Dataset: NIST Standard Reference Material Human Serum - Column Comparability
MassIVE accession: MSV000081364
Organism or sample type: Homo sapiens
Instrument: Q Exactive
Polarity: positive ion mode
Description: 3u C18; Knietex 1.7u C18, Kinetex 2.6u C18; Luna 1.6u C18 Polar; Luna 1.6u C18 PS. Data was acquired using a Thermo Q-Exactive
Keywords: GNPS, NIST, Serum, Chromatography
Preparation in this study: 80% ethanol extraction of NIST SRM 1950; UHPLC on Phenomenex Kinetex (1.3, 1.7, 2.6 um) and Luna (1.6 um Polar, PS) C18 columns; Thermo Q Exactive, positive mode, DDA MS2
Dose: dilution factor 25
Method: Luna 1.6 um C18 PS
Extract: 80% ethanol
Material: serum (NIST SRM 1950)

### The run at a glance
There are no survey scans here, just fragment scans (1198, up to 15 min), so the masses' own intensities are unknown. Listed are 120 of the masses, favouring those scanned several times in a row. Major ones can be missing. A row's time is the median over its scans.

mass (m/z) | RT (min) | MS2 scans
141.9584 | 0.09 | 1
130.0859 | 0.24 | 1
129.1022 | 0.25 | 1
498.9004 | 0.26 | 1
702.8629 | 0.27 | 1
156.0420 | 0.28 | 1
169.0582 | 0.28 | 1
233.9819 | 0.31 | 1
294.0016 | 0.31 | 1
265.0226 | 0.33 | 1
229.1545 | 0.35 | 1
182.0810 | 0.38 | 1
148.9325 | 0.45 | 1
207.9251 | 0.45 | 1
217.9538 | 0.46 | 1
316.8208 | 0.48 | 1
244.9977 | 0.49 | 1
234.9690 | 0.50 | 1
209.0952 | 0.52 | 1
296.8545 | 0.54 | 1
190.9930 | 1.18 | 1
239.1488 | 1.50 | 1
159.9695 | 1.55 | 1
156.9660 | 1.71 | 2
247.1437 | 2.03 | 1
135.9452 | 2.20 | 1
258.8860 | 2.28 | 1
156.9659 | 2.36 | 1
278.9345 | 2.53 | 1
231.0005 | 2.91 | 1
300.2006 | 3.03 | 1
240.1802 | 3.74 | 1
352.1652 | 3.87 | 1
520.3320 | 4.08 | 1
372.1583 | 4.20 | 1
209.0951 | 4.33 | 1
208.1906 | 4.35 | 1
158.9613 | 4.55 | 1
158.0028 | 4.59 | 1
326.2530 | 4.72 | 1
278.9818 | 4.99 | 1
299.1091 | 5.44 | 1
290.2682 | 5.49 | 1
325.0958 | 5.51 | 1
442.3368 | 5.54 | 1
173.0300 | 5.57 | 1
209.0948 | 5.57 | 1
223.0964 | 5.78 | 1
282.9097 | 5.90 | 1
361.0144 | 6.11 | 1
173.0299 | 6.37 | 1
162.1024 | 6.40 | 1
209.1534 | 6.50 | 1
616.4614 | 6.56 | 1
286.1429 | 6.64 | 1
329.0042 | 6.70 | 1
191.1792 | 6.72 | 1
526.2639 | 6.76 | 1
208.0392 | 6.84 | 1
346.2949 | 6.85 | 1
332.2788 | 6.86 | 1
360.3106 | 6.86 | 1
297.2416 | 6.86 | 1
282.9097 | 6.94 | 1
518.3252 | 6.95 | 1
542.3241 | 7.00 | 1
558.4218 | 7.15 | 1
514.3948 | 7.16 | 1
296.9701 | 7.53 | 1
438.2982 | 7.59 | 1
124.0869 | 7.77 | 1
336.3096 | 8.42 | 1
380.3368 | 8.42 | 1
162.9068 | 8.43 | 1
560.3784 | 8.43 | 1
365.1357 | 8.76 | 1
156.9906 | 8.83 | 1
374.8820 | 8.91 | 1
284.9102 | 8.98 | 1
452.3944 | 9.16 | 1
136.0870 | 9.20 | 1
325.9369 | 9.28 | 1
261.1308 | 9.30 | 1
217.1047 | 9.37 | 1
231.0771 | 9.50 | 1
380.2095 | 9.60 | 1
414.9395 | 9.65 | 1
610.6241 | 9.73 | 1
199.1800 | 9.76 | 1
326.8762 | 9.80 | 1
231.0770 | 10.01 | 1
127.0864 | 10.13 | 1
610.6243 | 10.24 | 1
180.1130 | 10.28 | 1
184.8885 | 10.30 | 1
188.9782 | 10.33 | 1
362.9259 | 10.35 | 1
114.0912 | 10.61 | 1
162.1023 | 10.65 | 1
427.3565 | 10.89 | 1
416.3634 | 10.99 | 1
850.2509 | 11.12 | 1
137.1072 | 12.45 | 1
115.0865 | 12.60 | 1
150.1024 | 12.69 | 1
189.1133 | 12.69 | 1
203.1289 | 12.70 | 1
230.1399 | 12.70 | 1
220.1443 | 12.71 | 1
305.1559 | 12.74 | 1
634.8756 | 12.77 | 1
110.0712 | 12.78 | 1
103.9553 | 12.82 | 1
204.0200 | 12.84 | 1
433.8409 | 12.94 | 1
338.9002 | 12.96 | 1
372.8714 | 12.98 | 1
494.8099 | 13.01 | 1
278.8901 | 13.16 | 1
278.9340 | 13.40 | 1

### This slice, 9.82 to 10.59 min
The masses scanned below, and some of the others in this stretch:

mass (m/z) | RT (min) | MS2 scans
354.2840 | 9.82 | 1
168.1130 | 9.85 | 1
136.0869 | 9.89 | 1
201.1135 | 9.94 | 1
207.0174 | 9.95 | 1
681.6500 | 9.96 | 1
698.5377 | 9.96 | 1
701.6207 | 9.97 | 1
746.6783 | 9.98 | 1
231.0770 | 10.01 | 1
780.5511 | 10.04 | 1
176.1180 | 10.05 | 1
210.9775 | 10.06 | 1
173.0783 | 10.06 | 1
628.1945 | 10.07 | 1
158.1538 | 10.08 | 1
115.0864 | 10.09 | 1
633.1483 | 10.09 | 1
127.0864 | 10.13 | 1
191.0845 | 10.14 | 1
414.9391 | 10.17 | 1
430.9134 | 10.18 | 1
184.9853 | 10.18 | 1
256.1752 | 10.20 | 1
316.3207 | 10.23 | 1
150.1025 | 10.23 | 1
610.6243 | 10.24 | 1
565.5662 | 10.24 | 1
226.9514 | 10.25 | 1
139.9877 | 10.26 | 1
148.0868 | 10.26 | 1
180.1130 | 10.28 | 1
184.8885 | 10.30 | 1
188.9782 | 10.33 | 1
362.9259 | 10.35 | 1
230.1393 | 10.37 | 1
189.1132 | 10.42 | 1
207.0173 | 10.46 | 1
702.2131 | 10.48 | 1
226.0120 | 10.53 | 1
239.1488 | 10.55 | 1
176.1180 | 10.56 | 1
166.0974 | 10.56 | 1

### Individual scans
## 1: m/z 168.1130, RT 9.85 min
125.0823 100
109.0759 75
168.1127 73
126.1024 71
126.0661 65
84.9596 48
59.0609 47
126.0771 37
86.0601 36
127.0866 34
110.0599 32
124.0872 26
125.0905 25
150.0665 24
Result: Composition C8H14N3O+; not identified further. (p = 0.96).
Peak formulas, by exact mass: 59.0609 = C2H7N2+ | 86.0601 = C4H8NO+ (C4H6N2 lost) | 109.0759 = C6H9N2+ (C2H5NO lost) | 110.0599 = C6H8NO+ (C2H6N2 lost) | 124.0872 = C6H10N3+ (C2H4O lost) | 126.0661 = C5H8N3O+ (C3H6 lost) | 126.1024 = C6H12N3+ (C2H2O lost) | 127.0866 = C6H11N2O+ (C2H3N lost) | 168.1127 = C8H14N3O+ (precursor)

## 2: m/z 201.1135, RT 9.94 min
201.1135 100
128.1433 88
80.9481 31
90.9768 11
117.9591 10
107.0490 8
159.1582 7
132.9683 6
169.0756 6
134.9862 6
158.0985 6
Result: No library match. No confident formula.

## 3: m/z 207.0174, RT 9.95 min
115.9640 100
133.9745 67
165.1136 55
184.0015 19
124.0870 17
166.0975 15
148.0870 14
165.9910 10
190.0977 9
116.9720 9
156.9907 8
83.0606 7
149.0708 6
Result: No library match. No confident formula.

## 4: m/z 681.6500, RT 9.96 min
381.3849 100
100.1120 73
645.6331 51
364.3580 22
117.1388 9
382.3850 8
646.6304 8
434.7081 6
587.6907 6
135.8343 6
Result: [M+H]+ of C42H84N2O4; a weak lead is CCCCCCC(O)CCCCCCCCCCC(=O)NCCCCCCNC(=O)CCCCCCCCCCC(O)CCCCCC or something close to it. (p = 0.58).
Peak formulas, by exact mass: 100.1120 = C6H14N+ | 117.1388 = C6H17N2+ | 364.3580 = C24H46NO+ | 381.3849 = C24H49N2O+

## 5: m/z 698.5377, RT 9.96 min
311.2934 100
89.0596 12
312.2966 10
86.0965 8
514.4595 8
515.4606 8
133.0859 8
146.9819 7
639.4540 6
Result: Likely CCCCCCCCCCCCCCCCCC(=O)OCCOCCOCCOCCOCCOCCOCCOCCOCCO or a close isomer (C36H72O11, [M+NH4]+). (p = 0.72).
Peak formulas, by exact mass: 89.0596 = C4H9O2+ | 133.0859 = C6H13O3+ | 311.2934 = C20H39O2+

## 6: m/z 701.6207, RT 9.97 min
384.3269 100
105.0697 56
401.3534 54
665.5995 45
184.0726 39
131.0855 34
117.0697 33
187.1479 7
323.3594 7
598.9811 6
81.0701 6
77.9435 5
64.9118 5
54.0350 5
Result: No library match. Ranked ion formulas (unconfirmed): C44H81N2O4+, score 0.11. Mass differences fit 2 H2O to 665.5995.

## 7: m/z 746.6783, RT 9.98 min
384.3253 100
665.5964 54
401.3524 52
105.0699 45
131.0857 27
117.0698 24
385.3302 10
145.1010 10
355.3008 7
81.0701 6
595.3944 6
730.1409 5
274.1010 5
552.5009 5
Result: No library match. No confident formula.

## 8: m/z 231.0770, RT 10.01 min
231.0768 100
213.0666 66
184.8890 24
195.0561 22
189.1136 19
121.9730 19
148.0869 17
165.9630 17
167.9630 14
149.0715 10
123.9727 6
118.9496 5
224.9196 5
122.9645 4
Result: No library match. No confident formula. Mass differences fit H2O to 213.0666, 2 H2O to 195.0561.

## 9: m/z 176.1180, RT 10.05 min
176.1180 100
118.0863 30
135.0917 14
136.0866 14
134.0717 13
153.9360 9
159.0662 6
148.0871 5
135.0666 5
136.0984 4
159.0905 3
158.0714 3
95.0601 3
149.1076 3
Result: Best ion formula, uncertain: C10H14N3+. A better scan would help confirm this.

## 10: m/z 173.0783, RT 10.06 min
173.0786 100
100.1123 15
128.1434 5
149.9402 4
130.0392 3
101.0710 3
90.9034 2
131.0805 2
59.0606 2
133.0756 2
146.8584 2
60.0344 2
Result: Reads as inorganic or metal-containing ion. A better scan would help confirm this. (p = 0.78)

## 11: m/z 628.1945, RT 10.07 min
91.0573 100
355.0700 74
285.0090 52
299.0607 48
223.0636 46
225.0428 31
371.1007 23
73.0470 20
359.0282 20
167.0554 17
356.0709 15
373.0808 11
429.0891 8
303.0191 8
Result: Reads as siloxane background ion. (p = 0.95)

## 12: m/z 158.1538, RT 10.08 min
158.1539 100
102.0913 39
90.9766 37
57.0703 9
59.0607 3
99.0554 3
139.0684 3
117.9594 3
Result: Likely formula C9H19NO ([M+H]+, ion C9H20NO+). (p = 0.79).
Peak formulas, by exact mass: 57.0703 = C4H9+ | 102.0913 = C5H12NO+ (C4H8 lost) | 158.1539 = C9H20NO+ (precursor)

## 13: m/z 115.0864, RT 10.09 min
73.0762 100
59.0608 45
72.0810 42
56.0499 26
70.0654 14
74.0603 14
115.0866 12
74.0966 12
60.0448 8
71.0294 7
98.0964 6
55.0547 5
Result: Likely formula C5H10N2O ([M+H]+, ion C5H11N2O+). (p = 0.89).
Chance of each structure for C5H10N2O [M+H]+: N-(1-aminopropylidene)acetamide, CCC(N)=NC(C)=O 0.12 | N-ethanimidoyl-N-methylacetamide, CC(=N)N(C)C(C)=O 0.05 | something else 0.83
Peak formulas, by exact mass: 55.0547 = C4H7+ (CH4N2O lost) | 56.0499 = C3H6N+ (C2H5NO lost) | 59.0608 = C2H7N2+ (C3H4O lost) | 60.0448 = C2H6NO+ (C3H5N lost) | 70.0654 = C4H8N+ (CH3NO lost) | 72.0810 = C4H10N+ (HNCO lost) | 73.0762 = C3H9N2+ (C2H2O lost) | 74.0603 = C3H8NO+ (C2H3N lost) | 115.0866 = C5H11N2O+ (precursor)

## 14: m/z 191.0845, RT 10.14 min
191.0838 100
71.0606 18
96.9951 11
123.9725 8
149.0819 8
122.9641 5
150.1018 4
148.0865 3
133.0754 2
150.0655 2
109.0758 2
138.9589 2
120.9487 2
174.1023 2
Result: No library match. No confident formula.

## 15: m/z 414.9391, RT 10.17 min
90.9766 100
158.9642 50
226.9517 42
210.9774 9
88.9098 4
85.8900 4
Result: Reads as inorganic or metal-containing ion. (p = 0.80)

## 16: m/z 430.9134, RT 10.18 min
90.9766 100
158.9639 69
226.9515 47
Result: Reads as salt cluster ion. (p = 0.84)

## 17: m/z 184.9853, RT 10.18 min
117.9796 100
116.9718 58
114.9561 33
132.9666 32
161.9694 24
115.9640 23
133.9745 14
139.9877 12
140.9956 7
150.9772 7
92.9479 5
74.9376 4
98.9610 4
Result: Reads as inorganic or metal-containing ion. (p = 0.80)

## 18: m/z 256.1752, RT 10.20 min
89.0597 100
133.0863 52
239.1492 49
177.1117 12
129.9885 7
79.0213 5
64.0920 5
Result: Likely pentaethylene glycol, OCCOCCOCCOCCOCCO or a close isomer (C10H22O6, [M+NH4]+). (p = 0.74).
Chance of each structure for C10H22O6 [M+NH4]+: pentaethylene glycol, OCCOCCOCCOCCOCCO 0.45 | something else 0.55
Peak formulas, by exact mass: 89.0597 = C4H9O2+ | 133.0863 = C6H13O3+ | 177.1117 = C8H17O4+ | 239.1492 = C10H23O6+ (NH3 lost)

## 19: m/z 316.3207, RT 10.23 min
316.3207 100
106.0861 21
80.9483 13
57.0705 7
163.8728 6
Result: Composition C19H42NO2+; not identified further. (p = 0.92).
Peak formulas, by exact mass: 57.0705 = C4H9+ | 106.0861 = C4H12NO2+ | 316.3207 = C19H42NO2+ (precursor)

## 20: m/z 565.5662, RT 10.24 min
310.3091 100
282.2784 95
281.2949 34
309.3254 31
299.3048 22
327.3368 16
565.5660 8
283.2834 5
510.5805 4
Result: Composition C36H73N2O2+; not identified further. (p = 1.00).
Peak formulas, by exact mass: 281.2949 = C18H37N2+ | 282.2784 = C18H36NO+ | 299.3048 = C18H39N2O+ | 309.3254 = C20H41N2+ | 327.3368 = C20H43N2O+ | 565.5660 = C36H73N2O2+ (precursor)

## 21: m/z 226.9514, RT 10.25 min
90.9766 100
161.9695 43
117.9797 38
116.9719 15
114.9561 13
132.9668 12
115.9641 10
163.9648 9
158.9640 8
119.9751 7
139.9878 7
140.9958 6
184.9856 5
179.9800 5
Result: Reads as salt cluster ion. (p = 0.80)

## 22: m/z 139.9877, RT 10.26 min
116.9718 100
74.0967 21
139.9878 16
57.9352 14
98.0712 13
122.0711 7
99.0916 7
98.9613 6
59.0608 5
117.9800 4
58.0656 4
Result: Reads as nickel adduct ion (NiC4H6N2+). (p = 0.60)

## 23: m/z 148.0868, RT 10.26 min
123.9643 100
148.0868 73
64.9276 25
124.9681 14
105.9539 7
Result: Best ion formula, uncertain: C8H10N3+. This spectrum alone may not be enough to confirm it. Some main peaks are unassigned, so the spectrum may be mixed.

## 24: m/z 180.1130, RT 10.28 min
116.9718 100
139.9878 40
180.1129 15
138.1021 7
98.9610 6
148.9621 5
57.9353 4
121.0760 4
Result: Composition C9H14N3O+; not identified further. Another ion of the same compound would help confirm this. Some main peaks are unassigned, so the spectrum may be mixed.

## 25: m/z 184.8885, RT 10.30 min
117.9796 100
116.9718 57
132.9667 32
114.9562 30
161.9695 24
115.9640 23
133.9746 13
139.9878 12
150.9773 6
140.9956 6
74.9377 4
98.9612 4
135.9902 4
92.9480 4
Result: Reads as inorganic or metal-containing ion. (p = 0.80)

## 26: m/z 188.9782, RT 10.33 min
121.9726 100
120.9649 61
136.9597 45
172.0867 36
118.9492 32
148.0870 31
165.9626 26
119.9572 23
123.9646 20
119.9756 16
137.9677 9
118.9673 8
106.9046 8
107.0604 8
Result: Reads as inorganic or metal-containing ion. (p = 0.80)

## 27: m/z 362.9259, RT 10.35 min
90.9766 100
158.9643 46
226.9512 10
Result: Reads as salt cluster ion. (p = 0.94)

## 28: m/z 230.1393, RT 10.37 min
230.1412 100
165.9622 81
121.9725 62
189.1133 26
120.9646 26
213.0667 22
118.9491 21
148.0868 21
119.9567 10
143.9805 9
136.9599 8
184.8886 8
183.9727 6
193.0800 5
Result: Best ion formula, uncertain: C12H16N5+. Another ion of the same compound would help confirm this. Some main peaks are unassigned, so the spectrum may be mixed.

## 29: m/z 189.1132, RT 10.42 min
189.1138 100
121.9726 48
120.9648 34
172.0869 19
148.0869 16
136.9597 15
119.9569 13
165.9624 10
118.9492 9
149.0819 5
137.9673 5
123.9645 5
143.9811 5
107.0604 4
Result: Best ion formula, uncertain: C10H13N4+. A better scan would help confirm this.

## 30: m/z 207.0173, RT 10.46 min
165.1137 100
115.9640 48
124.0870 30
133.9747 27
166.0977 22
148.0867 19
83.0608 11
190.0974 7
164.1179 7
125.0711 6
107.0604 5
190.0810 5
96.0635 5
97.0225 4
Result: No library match. No confident formula.

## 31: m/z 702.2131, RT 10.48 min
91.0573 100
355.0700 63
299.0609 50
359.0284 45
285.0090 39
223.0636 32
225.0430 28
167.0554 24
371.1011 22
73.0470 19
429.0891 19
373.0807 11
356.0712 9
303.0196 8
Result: Reads as siloxane background ion. (p = 0.95)

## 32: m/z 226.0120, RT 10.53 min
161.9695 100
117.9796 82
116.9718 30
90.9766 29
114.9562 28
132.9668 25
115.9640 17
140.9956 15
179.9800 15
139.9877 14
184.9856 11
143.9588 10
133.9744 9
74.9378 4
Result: Reads as inorganic or metal-containing ion. (p = 0.80)

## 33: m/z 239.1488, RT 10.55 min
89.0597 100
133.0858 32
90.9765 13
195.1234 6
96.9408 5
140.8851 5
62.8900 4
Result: Likely pentaethylene glycol, OCCOCCOCCOCCOCCO (C10H22O6, [M+H]+). (p = 0.79).
Chance of each structure for C10H22O6 [M+H]+: pentaethylene glycol, OCCOCCOCCOCCOCCO 0.79 | something else 0.21
Peak formulas, by exact mass: 89.0597 = C4H9O2+ from *CCOCCO | 133.0858 = C6H13O3+ from *CCOCCOCCO | 195.1234 = C8H19O5+ (C2H4O lost)

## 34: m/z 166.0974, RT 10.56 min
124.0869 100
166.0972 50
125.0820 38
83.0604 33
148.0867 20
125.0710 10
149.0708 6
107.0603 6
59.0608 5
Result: Likely formula C8H11N3O ([M+H]+, ion C8H12N3O+). (p = 0.88).
Chance of each structure for C8H11N3O [M+H]+: N-(2,5-dimethylpyrimidin-4-yl)acetamide, CC(=O)Nc1nc(C)ncc1C (in silico) 0.09 | CC(=O)Nc1cnc(C)nc1C (in silico) 0.04 | CC(=O)Nc1nc(C)cnc1C (in silico) 0.04 | something else 0.83
Peak formulas, by exact mass: 59.0608 = C2H7N2+ | 83.0604 = C4H7N2+ (C4H5NO lost) | 107.0603 = C6H7N2+ (C2H5NO lost) | 124.0869 = C6H10N3+ (C2H2O lost) | 125.0710 = C6H9N2O+ (C2H3N lost) | 148.0867 = C8H10N3+ (H2O lost) | 149.0708 = C8H9N2O+ (NH3 lost) | 166.0972 = C8H12N3O+ (precursor)

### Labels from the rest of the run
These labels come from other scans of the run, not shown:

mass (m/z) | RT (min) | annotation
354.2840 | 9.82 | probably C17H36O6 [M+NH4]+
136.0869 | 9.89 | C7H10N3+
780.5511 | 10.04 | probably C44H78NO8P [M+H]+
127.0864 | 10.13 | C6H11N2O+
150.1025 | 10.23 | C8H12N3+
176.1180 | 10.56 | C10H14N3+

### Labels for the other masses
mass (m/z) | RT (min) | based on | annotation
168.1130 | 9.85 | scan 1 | C8H14N3O+
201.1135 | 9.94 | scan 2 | unlabelled
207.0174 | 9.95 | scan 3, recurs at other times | unlabelled (perhaps background, or a peak's tail)
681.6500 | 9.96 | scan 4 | tentatively CCCCCCC(O)CCCCCCCCCCC(=O)NCCCCCCNC(=O)CCCCCCCCCCC(O)CCCCCC or an isomer, C42H84N2O4 [M+H]+, usually a lab contaminant
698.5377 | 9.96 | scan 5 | likely CCCCCCCCCCCCCCCCCC(=O)OCCOCCOCCOCCOCCOCCOCCOCCOCCO or an isomer, C36H72O11 [M+NH4]+, usually a lab contaminant
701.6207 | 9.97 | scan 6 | unlabelled
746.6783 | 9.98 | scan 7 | unlabelled
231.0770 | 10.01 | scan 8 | unlabelled
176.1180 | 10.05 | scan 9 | tentatively C10H14N3+
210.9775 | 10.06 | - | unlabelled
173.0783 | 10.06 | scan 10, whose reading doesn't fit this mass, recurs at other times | unlabelled (perhaps background, or a peak's tail)
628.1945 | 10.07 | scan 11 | probably a siloxane background ion
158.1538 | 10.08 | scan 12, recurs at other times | probably C9H19NO [M+H]+ (perhaps background, or a peak's tail)
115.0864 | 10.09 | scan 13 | probably C5H10N2O [M+H]+
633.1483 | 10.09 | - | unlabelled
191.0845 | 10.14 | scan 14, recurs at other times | unlabelled (perhaps background, or a peak's tail)
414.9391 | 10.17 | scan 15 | probably an inorganic or metal-containing ion
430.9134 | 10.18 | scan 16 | probably a salt cluster ion
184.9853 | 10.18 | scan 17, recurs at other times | probably an inorganic or metal-containing ion (perhaps background, or a peak's tail)
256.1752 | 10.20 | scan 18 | likely pentaethylene glycol or an isomer, C10H22O6 [M+NH4]+, usually a lab contaminant
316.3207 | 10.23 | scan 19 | C19H42NO2+
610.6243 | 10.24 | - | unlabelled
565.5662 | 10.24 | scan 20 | C36H73N2O2+
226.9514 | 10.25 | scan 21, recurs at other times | probably a salt cluster ion (perhaps background, or a peak's tail)
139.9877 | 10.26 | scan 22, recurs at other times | probably a nickel adduct ion (perhaps background, or a peak's tail)
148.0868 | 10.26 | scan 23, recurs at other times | tentatively C8H10N3+ (the spectrum may be mixed) (perhaps background, or a peak's tail)
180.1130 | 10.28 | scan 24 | probably C9H14N3O+ (the spectrum may be mixed)
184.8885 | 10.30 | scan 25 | probably an inorganic or metal-containing ion
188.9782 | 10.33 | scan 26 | probably an inorganic or metal-containing ion
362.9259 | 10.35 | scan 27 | probably a salt cluster ion
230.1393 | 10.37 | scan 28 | tentatively C12H16N5+ (the spectrum may be mixed)
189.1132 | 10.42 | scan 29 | tentatively C10H13N4+
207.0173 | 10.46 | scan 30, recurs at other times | unlabelled (perhaps background, or a peak's tail)
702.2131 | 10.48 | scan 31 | probably a siloxane background ion
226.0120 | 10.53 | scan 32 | probably an inorganic or metal-containing ion
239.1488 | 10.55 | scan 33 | likely pentaethylene glycol, C10H22O6 [M+H]+, usually a lab contaminant
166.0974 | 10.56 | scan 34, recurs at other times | probably C8H11N3O [M+H]+ (perhaps background, or a peak's tail)